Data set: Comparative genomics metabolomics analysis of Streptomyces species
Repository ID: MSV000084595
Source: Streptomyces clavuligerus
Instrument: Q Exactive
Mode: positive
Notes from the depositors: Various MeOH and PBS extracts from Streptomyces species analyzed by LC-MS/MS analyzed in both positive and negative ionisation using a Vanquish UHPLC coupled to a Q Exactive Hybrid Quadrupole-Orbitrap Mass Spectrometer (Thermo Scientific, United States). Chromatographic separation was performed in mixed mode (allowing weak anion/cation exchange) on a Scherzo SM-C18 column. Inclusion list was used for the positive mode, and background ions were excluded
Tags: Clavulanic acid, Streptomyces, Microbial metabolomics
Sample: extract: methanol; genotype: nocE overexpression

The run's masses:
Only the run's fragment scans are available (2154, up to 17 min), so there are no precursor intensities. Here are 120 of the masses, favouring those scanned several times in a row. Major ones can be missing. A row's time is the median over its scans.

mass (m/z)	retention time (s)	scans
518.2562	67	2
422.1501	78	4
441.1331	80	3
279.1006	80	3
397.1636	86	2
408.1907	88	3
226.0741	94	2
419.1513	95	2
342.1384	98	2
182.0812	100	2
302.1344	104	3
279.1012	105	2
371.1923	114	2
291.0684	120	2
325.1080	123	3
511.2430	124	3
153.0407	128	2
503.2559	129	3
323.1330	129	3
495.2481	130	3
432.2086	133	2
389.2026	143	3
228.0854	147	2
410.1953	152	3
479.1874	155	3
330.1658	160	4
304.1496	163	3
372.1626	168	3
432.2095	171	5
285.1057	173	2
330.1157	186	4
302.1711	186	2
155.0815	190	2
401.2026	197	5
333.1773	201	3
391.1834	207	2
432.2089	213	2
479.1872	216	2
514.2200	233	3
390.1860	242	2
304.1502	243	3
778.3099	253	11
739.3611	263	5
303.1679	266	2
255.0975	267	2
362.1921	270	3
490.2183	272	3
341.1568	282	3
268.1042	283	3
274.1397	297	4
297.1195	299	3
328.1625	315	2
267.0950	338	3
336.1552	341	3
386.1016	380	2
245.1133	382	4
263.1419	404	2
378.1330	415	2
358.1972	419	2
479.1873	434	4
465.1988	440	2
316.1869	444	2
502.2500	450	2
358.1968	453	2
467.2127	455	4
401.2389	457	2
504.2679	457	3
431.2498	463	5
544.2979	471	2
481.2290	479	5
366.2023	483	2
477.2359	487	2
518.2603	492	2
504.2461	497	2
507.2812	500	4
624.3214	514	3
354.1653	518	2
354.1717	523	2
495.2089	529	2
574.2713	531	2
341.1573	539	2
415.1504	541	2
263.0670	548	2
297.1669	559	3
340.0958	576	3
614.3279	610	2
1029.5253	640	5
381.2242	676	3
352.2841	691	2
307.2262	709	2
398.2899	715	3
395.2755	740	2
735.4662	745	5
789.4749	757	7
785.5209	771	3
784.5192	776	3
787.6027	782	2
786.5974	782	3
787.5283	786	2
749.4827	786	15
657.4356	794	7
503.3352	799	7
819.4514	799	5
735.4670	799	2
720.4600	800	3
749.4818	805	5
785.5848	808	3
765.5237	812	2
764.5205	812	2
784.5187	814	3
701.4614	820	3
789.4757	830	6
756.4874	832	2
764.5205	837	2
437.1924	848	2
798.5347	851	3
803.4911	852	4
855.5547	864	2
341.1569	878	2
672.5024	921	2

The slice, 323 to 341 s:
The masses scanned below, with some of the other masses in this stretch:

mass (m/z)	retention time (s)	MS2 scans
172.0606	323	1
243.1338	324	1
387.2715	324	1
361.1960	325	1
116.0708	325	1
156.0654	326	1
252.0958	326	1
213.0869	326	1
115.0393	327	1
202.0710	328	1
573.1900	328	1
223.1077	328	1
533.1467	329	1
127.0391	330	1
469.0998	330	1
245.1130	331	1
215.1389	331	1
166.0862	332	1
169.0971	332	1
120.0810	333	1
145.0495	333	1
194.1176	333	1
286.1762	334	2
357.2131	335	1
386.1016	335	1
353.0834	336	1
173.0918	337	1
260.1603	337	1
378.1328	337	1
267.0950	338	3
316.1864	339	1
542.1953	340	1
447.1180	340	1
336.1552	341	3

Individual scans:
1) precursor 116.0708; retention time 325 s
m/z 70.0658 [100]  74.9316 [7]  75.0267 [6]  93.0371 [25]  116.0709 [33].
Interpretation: C5H10NO2+; most likely C5H9NO2 as [M+H]+. No structure assigned. Class: Carboxylic acids and derivatives.
Possible structures for C5H9NO2 [M+H]+ (probability): 36% Proline, O=C(O)C1CCCN1; 11% 2-(prop-1-enylamino)acetic acid, CC=CNCC(=O)O; 3% 2-iminopentanoic acid, CCCC(=N)C(=O)O; 50% none of these
Peak formulas, by exact mass: 70.0658 C4H8N+ (loss of CH2O2); 116.0709 precursor

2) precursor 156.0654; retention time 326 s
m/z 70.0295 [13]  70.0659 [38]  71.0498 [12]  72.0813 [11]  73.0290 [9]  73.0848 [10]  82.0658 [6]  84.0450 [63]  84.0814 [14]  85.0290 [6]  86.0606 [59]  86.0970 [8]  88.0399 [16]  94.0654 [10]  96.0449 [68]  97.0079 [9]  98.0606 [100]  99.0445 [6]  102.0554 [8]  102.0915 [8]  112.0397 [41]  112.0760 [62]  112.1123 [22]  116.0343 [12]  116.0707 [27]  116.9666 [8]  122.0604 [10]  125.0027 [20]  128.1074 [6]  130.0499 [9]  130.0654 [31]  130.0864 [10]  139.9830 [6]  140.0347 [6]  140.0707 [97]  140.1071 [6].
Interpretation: The ion is C7H10NO3+.
Peak formulas, by exact mass: 70.0295 C3H4NO+ (loss of C4H6O2); 70.0659 C4H8N+ (loss of C3H2O3); 71.0498 C4H7O+ (loss of C3H3NO2); 72.0813 C4H10N+ (loss of C3O3); 73.0290 C3H5O2+ (loss of C4H5NO); 82.0658 C5H8N+ (loss of C2H2O3); 84.0450 C4H6NO+ (loss of C3H4O2); 84.0814 C5H10N+ (loss of C2O3); 85.0290 C4H5O2+ (loss of C3H5NO); 86.0606 C4H8NO+ (loss of C3H2O2); 88.0399 C3H6NO2+ (loss of C4H4O); 94.0654 C6H8N+ (loss of CH2O3); 96.0449 C5H6NO+ (loss of C2H4O2); 98.0606 C5H8NO+ (loss of C2H2O2); 99.0445 C5H7O2+ (loss of C2H3NO); 102.0554 C4H8NO2+ (loss of C3H2O); 112.0397 C5H6NO2+ (loss of C2H4O); 112.0760 C6H10NO+ (loss of CO2); 116.0343 C4H6NO3+ (loss of C3H4); 130.0499 C5H8NO3+ (loss of C2H2); 140.0347 C6H6NO3+ (loss of CH4)

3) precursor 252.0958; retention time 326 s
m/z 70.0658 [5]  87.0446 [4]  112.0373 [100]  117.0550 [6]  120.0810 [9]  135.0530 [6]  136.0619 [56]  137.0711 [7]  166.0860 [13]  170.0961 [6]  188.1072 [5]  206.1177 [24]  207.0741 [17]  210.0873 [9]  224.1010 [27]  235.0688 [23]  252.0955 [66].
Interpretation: The ion is C9H15N3NaO4+. This ion alone may not settle the call.
Peak formulas, by exact mass: 70.0658 C4H8N+ (loss of C5H7N2NaO4); 87.0446 C4H7O2+ (loss of C5H8N3NaO2); 112.0373 C3H7NNaO2+ (loss of C6H8N2O2); 117.0550 C5H9O3+ (loss of C4H6N3NaO); 120.0810 C8H10N+ (loss of CH5N2NaO4); 135.0530 C5H8N2NaO+ (loss of C4H7NO3); 137.0711 C7H9N2O+ (loss of C2H6NNaO3); 166.0860 C9H12NO2+ (loss of H3N2NaO2); 207.0741 C8H12N2NaO3+ (loss of CH3NO); 210.0873 C9H12N3O3+; 224.1010 C8H15N3NaO3+ (loss of CO); 235.0688 C9H12N2NaO4+ (loss of NH3); 252.0955 precursor

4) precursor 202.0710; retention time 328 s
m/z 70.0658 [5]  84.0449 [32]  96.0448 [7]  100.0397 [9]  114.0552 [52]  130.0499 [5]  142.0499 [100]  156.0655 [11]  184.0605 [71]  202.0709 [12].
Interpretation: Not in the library, but it fragments like N-acetyl-dl-glutamic acid (CC(=O)NC(CCC(=O)O)C(=O)O) offset by +12.0000 = +C. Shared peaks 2, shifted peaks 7. Likely C8H11NO5, observed as [M+H]+. The formula is firmer than the structure.
Peak formulas, by exact mass: 70.0658 C4H8N+ (loss of C4H4O5); 84.0449 C4H6NO+ (loss of C4H6O4); 96.0448 C5H6NO+ (loss of C3H6O4); 100.0397 C4H6NO2+ (loss of C4H6O3); 114.0552 C5H8NO2+ (loss of C3H4O3); 130.0499 C5H8NO3+ (loss of C3H4O2); 142.0499 C6H8NO3+ (loss of C2H4O2); 156.0655 C7H10NO3+ (loss of CH2O2); 184.0605 C8H10NO4+ (loss of H2O); 202.0709 precursor

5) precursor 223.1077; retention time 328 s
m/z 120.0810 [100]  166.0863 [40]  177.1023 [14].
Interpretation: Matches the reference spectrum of Glycyl-L-phenylalanine. Formula C11H14N2O3, ion [M+H]+, structure NCC(=O)NC(Cc1ccccc1)C(=O)O. Compound class: Organic acids and derivatives > Carboxylic acids and derivatives.
Peak formulas, by exact mass: 120.0810 C8H10N+ phenylalanine immonium; 166.0863 C9H12NO2+ (loss of C2H3NO); 177.1023 C10H13N2O+ (loss of CH2O2)

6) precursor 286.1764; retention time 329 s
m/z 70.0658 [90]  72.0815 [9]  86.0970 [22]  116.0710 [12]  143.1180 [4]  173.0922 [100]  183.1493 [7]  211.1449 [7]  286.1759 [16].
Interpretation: Tentatively Ile-Pro-Gly, CCC(C)C(N)C(=O)N1CCCC1C(=O)NCC(=O)O or a related isomer (C13H23N3O4, [M+H]+). Class: Carboxylic acids and derivatives.
Peak formulas, by exact mass: 70.0658 C4H8N+; 72.0815 C4H10N+; 86.0970 C5H12N+; 116.0710 C5H10NO2+ (loss of C8H14N2O2); 143.1180 C7H15N2O+ (loss of C6H9NO3); 173.0922 C7H13N2O3+ (loss of C6H11NO); 183.1493 C10H19N2O+ (loss of C3H5NO3); 211.1449 C11H19N2O2+ (loss of C2H5NO2); 286.1759 precursor

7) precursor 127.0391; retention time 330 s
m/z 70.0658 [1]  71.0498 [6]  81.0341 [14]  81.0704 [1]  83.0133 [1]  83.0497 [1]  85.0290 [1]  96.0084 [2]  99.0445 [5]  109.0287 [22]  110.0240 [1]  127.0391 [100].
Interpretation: The ion is C6H7O3+.
Peak formulas, by exact mass: 71.0498 C4H7O+ (loss of C2O2); 81.0341 C5H5O+ (loss of CH2O2); 83.0133 C4H3O2+ (loss of C2H4O); 83.0497 C5H7O+ (loss of CO2); 85.0290 C4H5O2+ (loss of C2H2O); 99.0445 C5H7O2+ (loss of CO); 109.0287 C6H5O2+ (loss of H2O); 127.0391 precursor

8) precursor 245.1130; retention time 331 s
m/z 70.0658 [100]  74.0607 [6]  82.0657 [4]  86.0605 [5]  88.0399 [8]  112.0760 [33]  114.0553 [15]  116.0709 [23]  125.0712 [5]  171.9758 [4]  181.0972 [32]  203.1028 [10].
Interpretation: C10H17N2O5+; most likely C10H16N2O5 as [M+H]+. No structure assigned. Class: Carboxylic acids and derivatives.
Possible structures for C10H16N2O5 [M+H]+ (probability): 9% CC(=O)N1CCCC1C(=O)NC(CO)C(=O)O (in silico); 3% Prolylglutamic acid, O=C(O)CCC(NC(=O)C1CCCN1)C(=O)O; 88% none of these
Peak formulas, by exact mass: 70.0658 C4H8N+ (loss of C6H9NO5); 74.0607 C3H8NO+ (loss of C7H9NO4); 82.0657 C5H8N+ (loss of C5H9NO5); 86.0605 C4H8NO+ (loss of C6H9NO4); 88.0399 C3H6NO2+ (loss of C7H11NO3); 112.0760 C6H10NO+ (loss of C4H7NO4); 114.0553 C5H8NO2+ (loss of C5H9NO3); 116.0709 C5H10NO2+ (loss of C5H7NO3); 125.0712 C6H9N2O+ (loss of C4H8O4); 181.0972 C9H13N2O2+ (loss of CH2O2 + H2O); 203.1028 C8H15N2O4+ (loss of C2H2O)

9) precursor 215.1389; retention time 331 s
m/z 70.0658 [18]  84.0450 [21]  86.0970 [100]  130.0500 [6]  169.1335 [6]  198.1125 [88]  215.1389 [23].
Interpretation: C10H19N2O3+; most likely C10H18N2O3 as [M+H]+. No structure assigned. Class: Carboxylic acids and derivatives.
Possible structures for C10H18N2O3 [M+H]+ (probability): 13% 2-amino-5-oxo-5-piperidin-1-ylpentanoic acid, NC(CCC(=O)N1CCCCC1)C(=O)O (in silico); 87% none of these
Peak formulas, by exact mass: 70.0658 C4H8N+ (loss of C6H11NO3); 84.0450 C4H6NO+ (loss of C6H13NO2); 86.0970 C5H12N+ (loss of C5H7NO3); 130.0500 C5H8NO3+ (loss of C5H11N); 169.1335 C9H17N2O+ (loss of CH2O2); 198.1125 C10H16NO3+ (loss of NH3); 215.1389 precursor

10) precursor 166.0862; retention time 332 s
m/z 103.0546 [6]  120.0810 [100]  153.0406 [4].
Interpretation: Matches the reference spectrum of Phenylalanine. Formula C9H11NO2, ion [M+H]+, structure NC(Cc1ccccc1)C(=O)O. (Organic acids and derivatives / Carboxylic acids and derivatives).
Peak formulas, by exact mass: 103.0546 C8H7+ (loss of CH5NO2); 120.0810 C8H10N+ (loss of CH2O2)

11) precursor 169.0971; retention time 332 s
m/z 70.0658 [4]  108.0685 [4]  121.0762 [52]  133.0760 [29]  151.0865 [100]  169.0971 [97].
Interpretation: C8H13N2O2+; most likely C8H12N2O2 as [M+H]+. No structure assigned. Class: Diazines.
Possible structures for C8H12N2O2 [M+H]+ (probability): 24% 2-[5-(2-hydroxyethyl)pyrazin-2-yl]ethanol, OCCc1cnc(CCO)cn1; 15% 2-[6-(2-hydroxyethyl)pyrazin-2-yl]ethanol, OCCc1cncc(CCO)n1; 4% 2-[3-(2-hydroxyethyl)pyrazin-2-yl]ethanol, OCCc1nccnc1CCO; 57% none of these
Peak formulas, by exact mass: 70.0658 C4H8N+ (loss of C4H5NO2); 121.0762 C7H9N2+ (loss of CH4O2); 133.0760 C8H9N2+ (loss of 2 H2O); 151.0865 C8H11N2O+ (loss of H2O); 169.0971 precursor

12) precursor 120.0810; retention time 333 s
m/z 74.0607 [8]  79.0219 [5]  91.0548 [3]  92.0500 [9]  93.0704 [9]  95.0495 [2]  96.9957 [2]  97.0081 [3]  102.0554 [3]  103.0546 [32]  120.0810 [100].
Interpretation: The ion is C8H10N+. May be an in-source fragment.
Peak formulas, by exact mass: 91.0548 C7H7+ (loss of CH3N); 92.0500 C6H6N+ (loss of C2H4); 93.0704 C7H9+ (loss of HCN); 103.0546 C8H7+ (loss of NH3); 120.0810 precursor

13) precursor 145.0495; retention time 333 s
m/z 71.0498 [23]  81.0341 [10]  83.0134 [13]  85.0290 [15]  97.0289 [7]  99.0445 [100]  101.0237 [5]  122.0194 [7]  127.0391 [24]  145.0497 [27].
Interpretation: The ion is C6H9O4+.
Peak formulas, by exact mass: 71.0498 C4H7O+ (loss of C2H2O3); 81.0341 C5H5O+ (loss of CH2O2 + H2O); 83.0134 C4H3O2+ (loss of C2H6O2); 85.0290 C4H5O2+ (loss of C2H4O2); 97.0289 C5H5O2+ (loss of CH4O2); 99.0445 C5H7O2+ (loss of CH2O2); 101.0237 C4H5O3+ (loss of C2H4O); 127.0391 C6H7O3+ (loss of H2O); 145.0497 precursor

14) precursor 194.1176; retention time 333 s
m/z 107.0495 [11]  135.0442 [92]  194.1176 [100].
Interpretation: The ion is C11H16NO2+.
Peak formulas, by exact mass: 107.0495 C7H7O+ (loss of C4H9NO); 135.0442 C8H7O2+ (loss of C3H9N); 194.1176 precursor

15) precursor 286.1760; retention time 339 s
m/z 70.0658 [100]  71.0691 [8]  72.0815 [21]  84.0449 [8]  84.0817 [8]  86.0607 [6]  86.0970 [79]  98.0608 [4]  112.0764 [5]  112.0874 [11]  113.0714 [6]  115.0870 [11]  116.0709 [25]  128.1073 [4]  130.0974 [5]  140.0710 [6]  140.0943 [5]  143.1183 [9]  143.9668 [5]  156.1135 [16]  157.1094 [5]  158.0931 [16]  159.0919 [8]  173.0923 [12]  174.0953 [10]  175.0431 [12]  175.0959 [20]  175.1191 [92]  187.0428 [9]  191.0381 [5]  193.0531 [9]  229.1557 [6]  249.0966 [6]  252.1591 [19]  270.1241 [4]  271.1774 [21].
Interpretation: C13H24N3O4+; most likely C13H23N3O4 as [M+H]+. No structure assigned.
Peak formulas, by exact mass: 70.0658 C4H8N+; 72.0815 C4H10N+; 84.0449 C4H6NO+; 84.0817 C5H10N+; 86.0607 C4H8NO+; 86.0970 C5H12N+; 98.0608 C5H8NO+ (loss of C8H16N2O3); 112.0764 C6H10NO+ (loss of C7H14N2O3); 112.0874 C5H10N3+ (loss of C8H14O4); 113.0714 C5H9N2O+ (loss of C8H15NO3); 115.0870 C5H11N2O+ (loss of C8H13NO3); 116.0709 C5H10NO2+ (loss of C8H14N2O2); 128.1073 C7H14NO+ (loss of C6H10N2O3); 130.0974 C5H12N3O+ (loss of C8H12O3); 140.0710 C7H10NO2+ (loss of C6H14N2O2); 143.1183 C7H15N2O+ (loss of C6H9NO3); 156.1135 C7H14N3O+ (loss of C6H10O3); 158.0931 C6H12N3O2+ (loss of C7H12O2); 159.0919 C10H11N2+; 173.0923 C7H13N2O3+ (loss of C6H11NO); 229.1557 C11H21N2O3+ (loss of C2H3NO)

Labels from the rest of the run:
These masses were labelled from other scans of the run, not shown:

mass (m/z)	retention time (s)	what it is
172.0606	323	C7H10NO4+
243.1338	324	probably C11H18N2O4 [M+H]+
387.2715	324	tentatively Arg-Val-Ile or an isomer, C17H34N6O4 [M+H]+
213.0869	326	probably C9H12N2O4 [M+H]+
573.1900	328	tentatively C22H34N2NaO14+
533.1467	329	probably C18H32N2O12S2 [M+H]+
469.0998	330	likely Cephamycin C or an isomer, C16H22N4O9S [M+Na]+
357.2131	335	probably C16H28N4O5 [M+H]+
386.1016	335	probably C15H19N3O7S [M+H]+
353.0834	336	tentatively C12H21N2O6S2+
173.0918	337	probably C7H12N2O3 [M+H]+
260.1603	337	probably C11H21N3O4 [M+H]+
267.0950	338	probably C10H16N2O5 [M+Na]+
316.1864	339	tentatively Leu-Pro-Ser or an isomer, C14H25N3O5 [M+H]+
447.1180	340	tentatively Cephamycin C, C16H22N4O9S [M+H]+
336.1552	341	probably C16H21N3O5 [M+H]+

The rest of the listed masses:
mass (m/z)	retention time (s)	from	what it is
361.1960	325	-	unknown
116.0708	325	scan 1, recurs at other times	probably C5H9NO2 [M+H]+ (perhaps background, or a peak's tail)
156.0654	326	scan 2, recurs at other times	C7H10NO3+ (perhaps background, or a peak's tail)
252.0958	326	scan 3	probably C9H15N3NaO4+
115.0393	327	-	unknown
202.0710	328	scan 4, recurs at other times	probably C8H11NO5 [M+H]+ (perhaps background, or a peak's tail)
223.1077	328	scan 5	putatively Glycyl-L-phenylalanine, C11H14N2O3 [M+H]+
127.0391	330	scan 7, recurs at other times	C6H7O3+ (perhaps background, or a peak's tail)
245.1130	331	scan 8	probably C10H16N2O5 [M+H]+
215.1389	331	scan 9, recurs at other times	probably C10H18N2O3 [M+H]+ (perhaps background, or a peak's tail)
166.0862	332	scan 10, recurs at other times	putatively Phenylalanine, C9H11NO2 [M+H]+ (perhaps background, or a peak's tail)
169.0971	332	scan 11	probably C8H12N2O2 [M+H]+
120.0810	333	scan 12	C8H10N+
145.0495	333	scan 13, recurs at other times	C6H9O4+ (perhaps background, or a peak's tail)
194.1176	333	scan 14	C11H16NO2+
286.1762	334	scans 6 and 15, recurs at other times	tentatively Ile-Pro-Gly or an isomer, C13H23N3O4 [M+H]+ (perhaps background, or a peak's tail)
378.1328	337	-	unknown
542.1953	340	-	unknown